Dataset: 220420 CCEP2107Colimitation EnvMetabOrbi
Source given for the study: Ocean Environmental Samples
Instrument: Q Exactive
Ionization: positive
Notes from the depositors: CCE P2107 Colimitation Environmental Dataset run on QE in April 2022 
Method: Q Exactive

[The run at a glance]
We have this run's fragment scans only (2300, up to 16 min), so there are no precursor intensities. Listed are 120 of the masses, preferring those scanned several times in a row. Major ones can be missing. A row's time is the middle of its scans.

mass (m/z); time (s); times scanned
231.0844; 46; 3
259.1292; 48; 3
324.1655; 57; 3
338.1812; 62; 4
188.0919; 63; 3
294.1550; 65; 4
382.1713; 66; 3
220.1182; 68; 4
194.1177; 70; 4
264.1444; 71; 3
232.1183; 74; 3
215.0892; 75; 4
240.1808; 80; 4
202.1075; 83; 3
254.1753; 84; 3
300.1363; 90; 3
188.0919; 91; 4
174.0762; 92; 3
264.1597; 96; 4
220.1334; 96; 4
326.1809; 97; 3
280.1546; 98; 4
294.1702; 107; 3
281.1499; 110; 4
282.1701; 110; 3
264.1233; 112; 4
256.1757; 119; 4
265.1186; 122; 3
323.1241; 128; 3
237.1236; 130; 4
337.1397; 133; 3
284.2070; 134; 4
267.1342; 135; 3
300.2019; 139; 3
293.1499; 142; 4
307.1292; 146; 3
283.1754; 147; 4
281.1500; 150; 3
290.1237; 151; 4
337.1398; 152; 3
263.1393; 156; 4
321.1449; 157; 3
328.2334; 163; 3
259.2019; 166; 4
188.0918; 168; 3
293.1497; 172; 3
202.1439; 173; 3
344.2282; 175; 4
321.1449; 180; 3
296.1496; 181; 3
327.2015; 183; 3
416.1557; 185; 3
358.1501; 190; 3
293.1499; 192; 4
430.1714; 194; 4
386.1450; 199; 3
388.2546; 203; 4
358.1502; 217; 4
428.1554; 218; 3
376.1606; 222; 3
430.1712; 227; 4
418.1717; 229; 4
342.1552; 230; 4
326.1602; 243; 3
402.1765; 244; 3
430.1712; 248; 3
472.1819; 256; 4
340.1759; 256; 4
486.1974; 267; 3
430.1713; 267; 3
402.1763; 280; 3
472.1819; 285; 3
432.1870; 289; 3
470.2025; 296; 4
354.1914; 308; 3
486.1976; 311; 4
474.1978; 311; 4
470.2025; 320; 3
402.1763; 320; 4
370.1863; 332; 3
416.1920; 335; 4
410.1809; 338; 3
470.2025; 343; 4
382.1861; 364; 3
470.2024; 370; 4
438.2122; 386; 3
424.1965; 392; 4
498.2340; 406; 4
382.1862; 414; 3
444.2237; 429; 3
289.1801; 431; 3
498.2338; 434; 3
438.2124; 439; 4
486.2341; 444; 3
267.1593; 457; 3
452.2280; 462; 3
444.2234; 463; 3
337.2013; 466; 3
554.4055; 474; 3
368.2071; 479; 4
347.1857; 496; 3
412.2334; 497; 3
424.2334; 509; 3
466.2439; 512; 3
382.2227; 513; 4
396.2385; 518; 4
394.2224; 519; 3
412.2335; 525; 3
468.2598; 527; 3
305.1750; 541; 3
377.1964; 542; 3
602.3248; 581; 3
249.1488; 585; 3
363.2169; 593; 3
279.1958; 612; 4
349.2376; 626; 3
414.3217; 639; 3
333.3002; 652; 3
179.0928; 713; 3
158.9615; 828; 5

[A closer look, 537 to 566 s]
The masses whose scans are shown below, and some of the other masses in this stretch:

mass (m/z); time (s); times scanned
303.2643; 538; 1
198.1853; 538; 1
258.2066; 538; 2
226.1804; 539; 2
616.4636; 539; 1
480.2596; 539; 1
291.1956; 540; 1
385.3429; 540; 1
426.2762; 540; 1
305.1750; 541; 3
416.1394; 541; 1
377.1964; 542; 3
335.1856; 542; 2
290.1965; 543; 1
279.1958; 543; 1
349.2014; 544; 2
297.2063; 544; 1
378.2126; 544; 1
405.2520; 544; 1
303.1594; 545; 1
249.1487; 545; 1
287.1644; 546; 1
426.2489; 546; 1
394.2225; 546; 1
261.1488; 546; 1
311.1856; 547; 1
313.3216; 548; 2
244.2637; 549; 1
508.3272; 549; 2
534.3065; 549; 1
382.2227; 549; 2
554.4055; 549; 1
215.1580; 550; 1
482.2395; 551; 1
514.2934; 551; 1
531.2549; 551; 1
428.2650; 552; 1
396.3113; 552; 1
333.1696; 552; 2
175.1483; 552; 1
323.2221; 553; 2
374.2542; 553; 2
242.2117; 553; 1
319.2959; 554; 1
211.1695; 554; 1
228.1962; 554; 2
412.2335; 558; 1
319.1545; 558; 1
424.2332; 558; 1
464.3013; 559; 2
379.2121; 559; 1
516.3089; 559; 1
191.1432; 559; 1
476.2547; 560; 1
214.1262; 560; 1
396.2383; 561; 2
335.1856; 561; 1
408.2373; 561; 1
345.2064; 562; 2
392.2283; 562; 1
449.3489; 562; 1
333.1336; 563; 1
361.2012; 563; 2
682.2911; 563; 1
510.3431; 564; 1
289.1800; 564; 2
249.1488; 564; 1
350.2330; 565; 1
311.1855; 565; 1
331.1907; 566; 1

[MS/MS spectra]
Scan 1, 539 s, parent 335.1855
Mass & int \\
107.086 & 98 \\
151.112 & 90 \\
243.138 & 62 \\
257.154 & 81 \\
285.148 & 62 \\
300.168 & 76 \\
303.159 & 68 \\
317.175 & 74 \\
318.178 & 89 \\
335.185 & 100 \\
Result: Composition C19H27O5+; not identified further.
Annotated peaks: 335.185: C19H27O5+ precursor; 317.175: C19H25O4+ loss of H2O; 303.159: C18H23O4+ loss of CH4O; 285.148: C18H21O3+; 257.154: C17H21O2+ loss of C2H6O3; 243.138: C16H19O2+ loss of C3H8O3; 151.112: C10H15O+; 107.086: C8H11+

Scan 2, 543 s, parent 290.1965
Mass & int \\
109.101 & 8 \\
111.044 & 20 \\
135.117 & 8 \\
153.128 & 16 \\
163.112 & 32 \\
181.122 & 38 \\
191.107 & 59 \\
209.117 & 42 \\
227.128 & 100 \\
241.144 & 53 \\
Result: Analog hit: 4-Oxododecanedioic acid | O=C(O)CCCCCCCC(=O)CCC(=O)O | [M+NH4]+ | delta +28.0313 | +C2H4. Likely C14H24O5, observed as [M+NH4]+. The formula is firmer than the structure.
Annotated peaks: 227.128: C12H19O4+; 209.117: C12H17O3+; 191.107: C12H15O2+; 181.122: C11H17O2+; 163.112: C11H15O+; 153.128: C10H17O+; 135.117: C10H15+; 111.044: C6H7O2+; 109.101: C8H13+

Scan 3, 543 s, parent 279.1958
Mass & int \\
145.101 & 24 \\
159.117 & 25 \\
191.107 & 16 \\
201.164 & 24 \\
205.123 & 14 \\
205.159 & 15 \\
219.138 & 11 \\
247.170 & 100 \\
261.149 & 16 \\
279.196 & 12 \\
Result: Composition C17H27O3+; not identified further.
Annotated peaks: 279.196: C17H27O3+ precursor; 247.170: C16H23O2+ loss of CH4O; 219.138: C14H19O2+ loss of C3H8O; 205.159: C14H21O+ loss of C3H6O2; 205.123: C13H17O2+ loss of C4H10O; 201.164: C15H21+ loss of C2H6O3; 191.107: C12H15O2+ loss of C5H12O; 159.117: C12H15+; 145.101: C11H13+

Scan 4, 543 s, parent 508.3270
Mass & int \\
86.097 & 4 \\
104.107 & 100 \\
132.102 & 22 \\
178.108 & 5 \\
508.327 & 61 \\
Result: [M+H]+ of C28H45NO7; probably CCC=CCC=CCC=CCC=CCC=CCC(=O)OCC(O)COC(OCC[N+](C)(C)C)C(=O)[O-] or a near isomer.
Annotated peaks: 508.327: C28H46NO7+ precursor; 178.108: C7H16NO4+; 132.102: C6H14NO2+; 104.107: C5H14NO+; 86.097: C5H12N+

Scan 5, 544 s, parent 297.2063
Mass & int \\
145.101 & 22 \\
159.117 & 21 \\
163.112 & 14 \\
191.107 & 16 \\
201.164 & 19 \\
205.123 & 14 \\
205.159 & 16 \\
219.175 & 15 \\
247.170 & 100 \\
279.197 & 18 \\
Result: Ion C17H29O4+, likely [M+H]+ of C17H28O4; structure open.
Annotated peaks: 279.197: C17H27O3+ loss of H2O; 247.170: C16H23O2+; 219.175: C15H23O+ loss of C2H6O3; 205.159: C14H21O+ loss of C3H8O3; 201.164: C15H21+; 163.112: C11H15O+; 159.117: C12H15+; 145.101: C11H13+

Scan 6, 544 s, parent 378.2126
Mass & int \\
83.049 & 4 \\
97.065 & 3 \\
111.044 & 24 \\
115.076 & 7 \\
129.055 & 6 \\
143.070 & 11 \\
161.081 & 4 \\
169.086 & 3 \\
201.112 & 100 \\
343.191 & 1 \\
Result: Ion C17H32NO8+, likely [M+NH4]+ of C17H28O8; structure open.
Annotated peaks: 201.112: C10H17O4+; 143.070: C7H11O3+; 129.055: C6H9O3+; 115.076: C6H11O2+; 111.044: C6H7O2+; 83.049: C5H7O+

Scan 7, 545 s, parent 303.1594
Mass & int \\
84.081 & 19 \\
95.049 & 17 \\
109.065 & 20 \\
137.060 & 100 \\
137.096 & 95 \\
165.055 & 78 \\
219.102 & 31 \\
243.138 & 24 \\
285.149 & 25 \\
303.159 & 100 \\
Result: Precursor ion composition C18H23O4+; no structure assigned.
Annotated peaks: 303.159: C18H23O4+ precursor; 285.149: C18H21O3+ loss of H2O; 243.138: C16H19O2+ loss of C2H4O2; 219.102: C13H15O3+ loss of C5H8O; 165.055: C9H9O3+; 137.096: C9H13O+; 137.060: C8H9O2+; 109.065: C7H9O+; 95.049: C6H7O+

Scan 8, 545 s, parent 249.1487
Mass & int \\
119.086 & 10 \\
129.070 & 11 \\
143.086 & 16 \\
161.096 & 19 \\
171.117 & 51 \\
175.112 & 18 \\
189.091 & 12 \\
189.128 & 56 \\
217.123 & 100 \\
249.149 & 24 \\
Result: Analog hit: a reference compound | CC1C(=O)OC2C1CCC1(C)C(=O)C(=O)C(O)C(C)C21 | [M+H]+ | delta -31.9898 | -O2. That gives C15H20O3 ([M+H]+). Reads as two oxygens fewer. The formula is firmer than the structure.
Annotated peaks: 249.149: C15H21O3+ precursor; 217.123: C14H17O2+ loss of CH4O; 189.128: C13H17O+ loss of C2H4O2; 189.091: C12H13O2+ loss of C3H8O; 175.112: C12H15O+ loss of C3H6O2; 171.117: C13H15+ loss of C2H6O3; 161.096: C11H13O+ loss of C4H8O2; 143.086: C11H11+; 129.070: C10H9+; 119.086: C9H11+

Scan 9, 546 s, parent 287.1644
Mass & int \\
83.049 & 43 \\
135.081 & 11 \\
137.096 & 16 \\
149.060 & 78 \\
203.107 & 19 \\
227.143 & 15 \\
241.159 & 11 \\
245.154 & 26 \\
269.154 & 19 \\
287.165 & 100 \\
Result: Composition C18H23O3+; not identified further.
Annotated peaks: 287.165: C18H23O3+ precursor; 269.154: C18H21O2+ loss of H2O; 245.154: C16H21O2+ loss of C2H2O; 241.159: C17H21O+ loss of CH2O2; 227.143: C16H19O+ loss of C2H4O2; 203.107: C13H15O2+ loss of C5H8O; 149.060: C9H9O2+; 137.096: C9H13O+; 135.081: C9H11O+; 83.049: C5H7O+

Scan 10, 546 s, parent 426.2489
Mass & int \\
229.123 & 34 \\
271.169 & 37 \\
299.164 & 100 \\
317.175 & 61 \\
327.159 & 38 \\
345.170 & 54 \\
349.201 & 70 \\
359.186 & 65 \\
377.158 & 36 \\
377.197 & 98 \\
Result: Ion C22H36NO7+, likely [M+NH4]+ of C22H32O7; structure open.
Annotated peaks: 377.197: C21H29O6+; 359.186: C21H27O5+; 349.201: C20H29O5+ loss of C2H7NO2; 345.170: C20H25O5+; 327.159: C20H23O4+; 317.175: C19H25O4+; 299.164: C19H23O3+; 229.123: C15H17O2+

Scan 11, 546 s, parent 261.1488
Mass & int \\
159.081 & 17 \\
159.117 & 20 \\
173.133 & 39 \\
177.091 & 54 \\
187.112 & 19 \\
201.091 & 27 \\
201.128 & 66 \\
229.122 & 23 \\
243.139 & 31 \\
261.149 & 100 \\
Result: Composition C16H21O3+; not identified further.
Annotated peaks: 261.149: C16H21O3+ precursor; 243.139: C16H19O2+ loss of H2O; 229.122: C15H17O2+ loss of CH4O; 201.128: C14H17O+ loss of C2H4O2; 201.091: C13H13O2+ loss of C3H8O; 187.112: C13H15O+ loss of C3H6O2; 177.091: C11H13O2+ loss of C5H8O; 173.133: C13H17+ loss of C3H4O3; 159.117: C12H15+; 159.081: C11H11O+

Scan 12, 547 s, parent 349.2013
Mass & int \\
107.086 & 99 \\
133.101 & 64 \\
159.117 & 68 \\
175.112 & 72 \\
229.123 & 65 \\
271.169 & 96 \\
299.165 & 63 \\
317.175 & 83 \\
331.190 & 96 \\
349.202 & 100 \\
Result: Composition C20H29O5+; not identified further.
Annotated peaks: 349.202: C20H29O5+ precursor; 331.190: C20H27O4+ loss of H2O; 317.175: C19H25O4+ loss of CH4O; 299.165: C19H23O3+; 271.169: C18H23O2+ loss of C2H6O3; 229.123: C15H17O2+; 175.112: C12H15O+; 159.117: C12H15+; 133.101: C10H13+; 107.086: C8H11+

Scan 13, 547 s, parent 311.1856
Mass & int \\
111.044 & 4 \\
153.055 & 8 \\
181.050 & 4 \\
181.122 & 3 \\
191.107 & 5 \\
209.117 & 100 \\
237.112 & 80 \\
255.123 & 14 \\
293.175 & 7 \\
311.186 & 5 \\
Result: Ion C17H27O5+, likely [M+H]+ of C17H26O5; structure open.
Annotated peaks: 311.186: C17H27O5+ precursor; 293.175: C17H25O4+ loss of H2O; 255.123: C13H19O5+ loss of C4H8; 237.112: C13H17O4+ loss of C4H10O; 209.117: C12H17O3+; 191.107: C12H15O2+; 181.050: C9H9O4+; 153.055: C8H9O3+

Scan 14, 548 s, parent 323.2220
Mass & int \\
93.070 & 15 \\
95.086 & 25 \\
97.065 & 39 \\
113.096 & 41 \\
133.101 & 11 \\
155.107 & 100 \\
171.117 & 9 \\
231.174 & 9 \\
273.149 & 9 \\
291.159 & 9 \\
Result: Tentative composition C19H31O4+.
Annotated peaks: 231.174: C16H23O+ loss of C3H8O3; 171.117: C13H15+; 155.107: C9H15O2+; 133.101: C10H13+; 113.096: C7H13O+; 97.065: C6H9O+; 95.086: C7H11+; 93.070: C7H9+

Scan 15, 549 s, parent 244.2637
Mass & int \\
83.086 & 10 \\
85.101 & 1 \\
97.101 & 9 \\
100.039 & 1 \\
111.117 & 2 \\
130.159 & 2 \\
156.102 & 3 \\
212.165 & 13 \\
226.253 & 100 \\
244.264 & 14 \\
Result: Tentatively the lipid SPB 15:0;O (C15H33NO, [M+H]+).
Annotated peaks: 244.264: C15H34NO+ precursor; 226.253: C15H32N+ loss of H2O; 97.101: C7H13+; 83.086: C6H11+

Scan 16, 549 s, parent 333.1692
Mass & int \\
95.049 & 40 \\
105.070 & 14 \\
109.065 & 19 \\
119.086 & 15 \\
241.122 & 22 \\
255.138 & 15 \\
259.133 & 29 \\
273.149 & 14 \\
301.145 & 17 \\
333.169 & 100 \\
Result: Composition C19H25O5+; not identified further.
Annotated peaks: 333.169: C19H25O5+ precursor; 301.145: C18H21O4+ loss of CH4O; 273.149: C17H21O3+ loss of C2H4O2; 259.133: C16H19O3+ loss of C3H6O2; 255.138: C17H19O2+ loss of C2H6O3; 241.122: C16H17O2+ loss of C3H8O3; 119.086: C9H11+; 109.065: C7H9O+; 105.070: C8H9+; 95.049: C6H7O+

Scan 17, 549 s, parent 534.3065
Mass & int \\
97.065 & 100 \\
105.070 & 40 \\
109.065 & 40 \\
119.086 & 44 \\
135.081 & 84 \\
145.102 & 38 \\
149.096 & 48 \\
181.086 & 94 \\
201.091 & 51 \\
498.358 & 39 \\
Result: Ion C29H44NO8+, likely [M+NH4]+ of C29H40O8; structure open.
Annotated peaks: 201.091: C13H13O2+; 181.086: C10H13O3+; 149.096: C10H13O+; 145.102: C11H13+; 135.081: C9H11O+; 119.086: C9H11+; 109.065: C7H9O+; 105.070: C8H9+; 97.065: C6H9O+

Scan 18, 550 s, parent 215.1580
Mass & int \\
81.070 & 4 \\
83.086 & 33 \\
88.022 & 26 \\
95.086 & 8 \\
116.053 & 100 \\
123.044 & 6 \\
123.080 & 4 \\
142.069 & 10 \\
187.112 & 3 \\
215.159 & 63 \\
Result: Ion C11H23N2S+, likely [M+H]+ of C11H22N2S; structure open.
Annotated peaks: 215.159: C11H23N2S+ precursor; 142.069: C7H12NS+ loss of C4H11N; 116.053: C5H10NS+ loss of C6H13N; 95.086: C7H11+; 88.022: C3H6NS+; 83.086: C6H11+; 81.070: C6H9+

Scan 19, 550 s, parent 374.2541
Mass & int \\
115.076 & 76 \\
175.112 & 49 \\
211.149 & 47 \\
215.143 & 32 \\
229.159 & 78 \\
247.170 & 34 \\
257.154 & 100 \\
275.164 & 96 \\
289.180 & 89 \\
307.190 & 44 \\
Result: Ion C19H36NO6+, likely [M+NH4]+ of C19H32O6; structure open.
Annotated peaks: 307.190: C18H27O4+; 289.180: C18H25O3+; 275.164: C17H23O3+; 257.154: C17H21O2+; 247.170: C16H23O2+; 229.159: C16H21O+; 211.149: C16H19+; 175.112: C12H15O+; 115.076: C6H11O2+

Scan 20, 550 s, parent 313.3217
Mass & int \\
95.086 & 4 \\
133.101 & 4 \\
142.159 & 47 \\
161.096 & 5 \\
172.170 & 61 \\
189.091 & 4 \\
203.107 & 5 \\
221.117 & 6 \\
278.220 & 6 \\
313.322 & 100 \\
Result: Ion C19H41N2O+, likely [M+H]+ of C19H40N2O; structure open.
Annotated peaks: 313.322: C19H41N2O+ precursor; 172.170: C10H22NO+; 142.159: C9H20N+; 133.101: C10H13+; 95.086: C7H11+

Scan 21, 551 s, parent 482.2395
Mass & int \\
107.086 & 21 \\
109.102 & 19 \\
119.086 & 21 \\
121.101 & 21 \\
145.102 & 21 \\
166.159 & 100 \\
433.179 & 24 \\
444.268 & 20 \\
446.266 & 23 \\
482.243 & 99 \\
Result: By mass alone: 166.159 C11H20N+, 145.102 C11H13+, 121.101 C9H13+, 119.086 C9H11+, 109.102 C8H13+, 107.086 C8H11+.

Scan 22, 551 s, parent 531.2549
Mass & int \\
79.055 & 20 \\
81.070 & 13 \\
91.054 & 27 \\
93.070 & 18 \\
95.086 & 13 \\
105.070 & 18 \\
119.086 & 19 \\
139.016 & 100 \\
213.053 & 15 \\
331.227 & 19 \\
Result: By mass alone: 119.086 C9H11+, 105.070 C8H9+, 95.086 C7H11+, 93.070 C7H9+, 91.054 C7H7+, 81.070 C6H9+, 79.055 C6H7+.

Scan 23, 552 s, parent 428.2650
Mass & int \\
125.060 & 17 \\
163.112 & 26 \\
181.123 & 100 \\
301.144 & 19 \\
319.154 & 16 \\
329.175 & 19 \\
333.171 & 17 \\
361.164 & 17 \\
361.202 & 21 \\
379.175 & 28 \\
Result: Ion C22H38NO7+, likely [M+NH4]+ of C22H34O7; structure open.
Annotated peaks: 361.202: C21H29O5+; 333.171: C19H25O5+; 329.175: C20H25O4+; 181.123: C11H17O2+; 163.112: C11H15O+; 125.060: C7H9O2+

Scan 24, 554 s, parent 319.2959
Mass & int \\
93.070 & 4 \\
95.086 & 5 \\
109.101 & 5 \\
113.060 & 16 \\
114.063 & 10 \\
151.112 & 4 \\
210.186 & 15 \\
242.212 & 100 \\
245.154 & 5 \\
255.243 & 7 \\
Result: Tentative formulas, best first: C17H39N2O3+, score 0.08. By mass alone: 113.060 C6H9O2+, 95.086 C7H11+.

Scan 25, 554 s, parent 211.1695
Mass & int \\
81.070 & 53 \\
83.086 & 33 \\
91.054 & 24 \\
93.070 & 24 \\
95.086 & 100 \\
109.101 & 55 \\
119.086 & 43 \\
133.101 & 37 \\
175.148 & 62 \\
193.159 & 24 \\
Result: Likely the lipid FA 13:1;O (C13H24O3, [M+H-H2O]+).
Annotated peaks: 193.159: C13H21O+ loss of H2O; 175.148: C13H19+ loss of 2 H2O; 133.101: C10H13+; 109.101: C8H13+; 95.086: C7H11+; 93.070: C7H9+; 91.054: C7H7+; 83.086: C6H11+; 81.070: C6H9+

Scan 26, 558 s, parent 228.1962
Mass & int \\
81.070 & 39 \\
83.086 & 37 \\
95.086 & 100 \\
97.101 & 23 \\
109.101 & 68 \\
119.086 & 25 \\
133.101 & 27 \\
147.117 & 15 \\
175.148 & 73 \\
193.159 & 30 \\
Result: Composition C13H26NO2+; not identified further.
Annotated peaks: 193.159: C13H21O+ loss of H2O + NH3; 175.148: C13H19+ loss of 2 H2O + NH3; 147.117: C11H15+; 133.101: C10H13+; 119.086: C9H11+; 109.101: C8H13+; 97.101: C7H13+; 95.086: C7H11+; 83.086: C6H11+; 81.070: C6H9+

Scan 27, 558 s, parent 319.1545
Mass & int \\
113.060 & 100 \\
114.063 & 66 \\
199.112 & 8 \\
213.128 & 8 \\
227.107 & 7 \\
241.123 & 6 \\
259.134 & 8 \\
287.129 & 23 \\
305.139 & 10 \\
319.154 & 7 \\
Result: Tentative composition C18H23O5+.
Annotated peaks: 319.154: C18H23O5+ precursor; 305.139: C17H21O5+ loss of CH2; 287.129: C17H19O4+ loss of CH4O; 259.134: C16H19O3+ loss of C2H4O2; 241.123: C16H17O2+ loss of C2H6O3; 227.107: C15H15O2+ loss of C3H8O3; 213.128: C15H17O+; 199.112: C14H15O+; 113.060: C6H9O2+

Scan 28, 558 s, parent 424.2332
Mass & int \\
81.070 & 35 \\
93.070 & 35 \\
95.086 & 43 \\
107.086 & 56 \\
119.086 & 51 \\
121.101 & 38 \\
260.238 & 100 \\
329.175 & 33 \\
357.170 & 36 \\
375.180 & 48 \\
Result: Composition C22H34NO7+; not identified further.
Annotated peaks: 375.180: C21H27O6+; 357.170: C21H25O5+; 329.175: C20H25O4+; 260.238: C18H30N+; 121.101: C9H13+; 119.086: C9H11+; 107.086: C8H11+; 95.086: C7H11+; 93.070: C7H9+; 81.070: C6H9+

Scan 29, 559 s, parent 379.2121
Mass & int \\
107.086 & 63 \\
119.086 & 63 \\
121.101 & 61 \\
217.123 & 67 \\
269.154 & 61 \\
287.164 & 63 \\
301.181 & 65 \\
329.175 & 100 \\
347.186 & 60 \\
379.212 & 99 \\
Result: Ion C21H31O6+, likely [M+H]+ of C21H30O6; structure open.
Annotated peaks: 379.212: C21H31O6+ precursor; 347.186: C20H27O5+ loss of CH4O; 329.175: C20H25O4+; 301.181: C19H25O3+ loss of C2H6O3; 287.164: C18H23O3+ loss of C3H8O3; 269.154: C18H21O2+; 217.123: C14H17O2+; 121.101: C9H13+; 119.086: C9H11+; 107.086: C8H11+

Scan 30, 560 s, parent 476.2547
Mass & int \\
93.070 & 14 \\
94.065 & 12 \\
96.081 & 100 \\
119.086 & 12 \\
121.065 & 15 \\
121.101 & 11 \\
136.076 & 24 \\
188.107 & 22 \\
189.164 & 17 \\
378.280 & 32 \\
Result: By mass alone: 136.076 C8H10NO+, 121.101 C9H13+, 121.065 C8H9O+, 119.086 C9H11+, 96.081 C6H10N+, 94.065 C6H8N+, 93.070 C7H9+.

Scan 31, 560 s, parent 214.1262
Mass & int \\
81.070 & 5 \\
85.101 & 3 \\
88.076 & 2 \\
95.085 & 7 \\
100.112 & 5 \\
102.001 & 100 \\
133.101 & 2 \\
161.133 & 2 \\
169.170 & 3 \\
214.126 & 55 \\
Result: Composition C11H20NOS+; not identified further.
Annotated peaks: 214.126: C11H20NOS+ precursor; 102.001: C3H4NOS+; 100.112: C6H14N+; 95.085: C7H11+; 81.070: C6H9+

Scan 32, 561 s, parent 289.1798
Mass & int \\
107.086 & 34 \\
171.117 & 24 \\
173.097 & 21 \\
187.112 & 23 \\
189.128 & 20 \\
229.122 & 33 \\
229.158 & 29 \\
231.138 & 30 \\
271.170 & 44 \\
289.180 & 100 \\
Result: Composition C18H25O3+; not identified further.
Annotated peaks: 289.180: C18H25O3+ precursor; 271.170: C18H23O2+ loss of H2O; 231.138: C15H19O2+ loss of C3H6O; 229.158: C16H21O+ loss of C2H4O2; 229.122: C15H17O2+ loss of C3H8O; 189.128: C13H17O+; 187.112: C13H15O+; 173.097: C12H13O+; 171.117: C13H15+; 107.086: C8H11+

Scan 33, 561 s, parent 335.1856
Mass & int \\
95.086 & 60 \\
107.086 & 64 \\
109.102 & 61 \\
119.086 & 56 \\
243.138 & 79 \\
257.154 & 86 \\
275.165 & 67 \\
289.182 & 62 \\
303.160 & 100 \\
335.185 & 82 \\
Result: Composition C19H27O5+; not identified further.
Annotated peaks: 335.185: C19H27O5+ precursor; 303.160: C18H23O4+ loss of CH4O; 275.165: C17H23O3+ loss of C2H4O2; 257.154: C17H21O2+ loss of C2H6O3; 243.138: C16H19O2+ loss of C3H8O3; 119.086: C9H11+; 109.102: C8H13+; 107.086: C8H11+; 95.086: C7H11+

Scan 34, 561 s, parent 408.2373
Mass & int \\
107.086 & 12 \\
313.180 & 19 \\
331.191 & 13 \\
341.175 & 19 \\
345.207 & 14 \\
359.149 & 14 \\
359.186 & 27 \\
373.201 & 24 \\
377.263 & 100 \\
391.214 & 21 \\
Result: Ion C22H34NO6+, likely [M+NH4]+ of C22H30O6; structure open.
Annotated peaks: 373.201: C22H29O5+ loss of H2O + NH3; 359.186: C21H27O5+; 345.207: C21H29O4+ loss of CH5NO2; 341.175: C21H25O4+; 331.191: C20H27O4+ loss of C2H7NO2; 313.180: C20H25O3+; 107.086: C8H11+

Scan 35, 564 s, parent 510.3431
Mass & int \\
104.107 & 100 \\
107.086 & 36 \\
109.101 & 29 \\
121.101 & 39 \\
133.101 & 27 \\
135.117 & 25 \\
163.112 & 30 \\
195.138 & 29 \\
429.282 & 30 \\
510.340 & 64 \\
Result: Composition C28H48NO7+; not identified further. This ion alone may not settle the call.
Annotated peaks: 510.340: C28H48NO7+ precursor; 195.138: C12H19O2+; 163.112: C11H15O+; 135.117: C10H15+; 133.101: C10H13+; 121.101: C9H13+; 109.101: C8H13+; 107.086: C8H11+; 104.107: C5H14NO+

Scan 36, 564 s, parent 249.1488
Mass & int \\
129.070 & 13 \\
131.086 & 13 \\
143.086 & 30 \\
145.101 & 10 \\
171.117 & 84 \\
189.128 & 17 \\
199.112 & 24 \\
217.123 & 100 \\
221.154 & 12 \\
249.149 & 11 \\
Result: Ion C15H21O3+, likely [M+H]+ of C15H20O3; structure open.
Annotated peaks: 249.149: C15H21O3+ precursor; 221.154: C14H21O2+ loss of CO; 217.123: C14H17O2+ loss of CH4O; 199.112: C14H15O+; 189.128: C13H17O+ loss of C2H4O2; 171.117: C13H15+ loss of C2H6O3; 145.101: C11H13+; 143.086: C11H11+; 131.086: C10H11+; 129.070: C10H9+

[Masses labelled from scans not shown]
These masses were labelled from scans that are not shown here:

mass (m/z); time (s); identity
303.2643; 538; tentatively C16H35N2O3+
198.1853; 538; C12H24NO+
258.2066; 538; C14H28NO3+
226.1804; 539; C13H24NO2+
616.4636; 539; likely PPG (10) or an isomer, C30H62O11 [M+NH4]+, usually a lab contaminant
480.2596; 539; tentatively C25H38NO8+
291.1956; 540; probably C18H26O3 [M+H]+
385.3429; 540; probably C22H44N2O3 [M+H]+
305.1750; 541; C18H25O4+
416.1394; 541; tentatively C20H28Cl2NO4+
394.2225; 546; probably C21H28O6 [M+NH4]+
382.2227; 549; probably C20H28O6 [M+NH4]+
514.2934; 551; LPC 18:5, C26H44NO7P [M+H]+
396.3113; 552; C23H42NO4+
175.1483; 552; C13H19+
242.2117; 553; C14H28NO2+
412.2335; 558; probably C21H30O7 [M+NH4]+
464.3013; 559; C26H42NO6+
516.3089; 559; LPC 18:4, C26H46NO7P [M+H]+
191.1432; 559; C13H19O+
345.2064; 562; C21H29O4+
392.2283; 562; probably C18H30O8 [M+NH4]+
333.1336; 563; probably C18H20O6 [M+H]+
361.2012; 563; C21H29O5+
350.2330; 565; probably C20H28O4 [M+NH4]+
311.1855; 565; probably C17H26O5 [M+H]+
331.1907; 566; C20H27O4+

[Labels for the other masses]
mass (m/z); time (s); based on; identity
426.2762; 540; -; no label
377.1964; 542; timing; probably [M+H]+ of the molecule that gives 394.2225 (C21H28O6)
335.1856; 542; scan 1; C19H27O5+
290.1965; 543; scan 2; probably C14H24O5 [M+NH4]+
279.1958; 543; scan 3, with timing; probably [M+H-H2O]+ of the molecule that gives 297.2063 (C17H28O4)
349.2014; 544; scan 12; C20H29O5+
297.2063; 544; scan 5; probably C17H28O4 [M+H]+
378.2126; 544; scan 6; probably C17H28O8 [M+NH4]+
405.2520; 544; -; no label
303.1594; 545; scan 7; C18H23O4+
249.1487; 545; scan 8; probably C15H20O3 [M+H]+
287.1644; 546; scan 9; C18H23O3+
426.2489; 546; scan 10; probably C22H32O7 [M+NH4]+
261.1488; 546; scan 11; C16H21O3+
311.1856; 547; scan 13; probably C17H26O5 [M+H]+
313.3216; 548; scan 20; probably C19H40N2O [M+H]+
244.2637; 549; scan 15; tentatively SPB 15:0;O, C15H33NO [M+H]+
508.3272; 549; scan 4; likely CCC=CCC=CCC=CCC=CCC=CCC(=O)OCC(O)COC(OCC[N+](C)(C)C)C(=O)[O-] or an isomer, C28H45NO7 [M+H]+
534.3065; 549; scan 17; probably C29H40O8 [M+NH4]+
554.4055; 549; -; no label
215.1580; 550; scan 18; probably C11H22N2S [M+H]+
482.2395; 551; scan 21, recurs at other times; no label (perhaps background, or a peak's tail)
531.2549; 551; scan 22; no label
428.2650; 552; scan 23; probably C22H34O7 [M+NH4]+
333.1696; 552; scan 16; C19H25O5+
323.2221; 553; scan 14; tentatively C19H31O4+
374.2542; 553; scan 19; probably C19H32O6 [M+NH4]+
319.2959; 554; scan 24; no label
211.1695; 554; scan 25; likely FA 13:1;O, C13H24O3 [M+H-H2O]+
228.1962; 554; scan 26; C13H26NO2+
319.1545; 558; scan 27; tentatively C18H23O5+
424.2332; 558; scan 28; C22H34NO7+
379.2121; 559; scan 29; probably C21H30O6 [M+H]+
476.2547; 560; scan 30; no label
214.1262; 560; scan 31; C11H20NOS+
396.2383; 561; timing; probably [M+NH4]+ of the molecule that gives 379.2121 (C21H30O6)
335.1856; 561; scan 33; C19H27O5+
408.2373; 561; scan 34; probably C22H30O6 [M+NH4]+
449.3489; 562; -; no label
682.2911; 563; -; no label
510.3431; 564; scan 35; probably C28H48NO7+
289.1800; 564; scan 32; C18H25O3+
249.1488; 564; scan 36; probably C15H20O3 [M+H]+

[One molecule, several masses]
- At 544 s, 2 masses probably come from one molecule, C17H28O4: 297.2063 [M+H]+ and 279.1958 [M+H-H2O]+.
- At 546 s, 2 masses probably come from one molecule, C21H28O6: 394.2225 [M+NH4]+ and 377.1964 [M+H]+.
- At 559 s, 2 masses probably come from one molecule, C21H30O6: 379.2121 [M+H]+ and 396.2383 [M+NH4]+.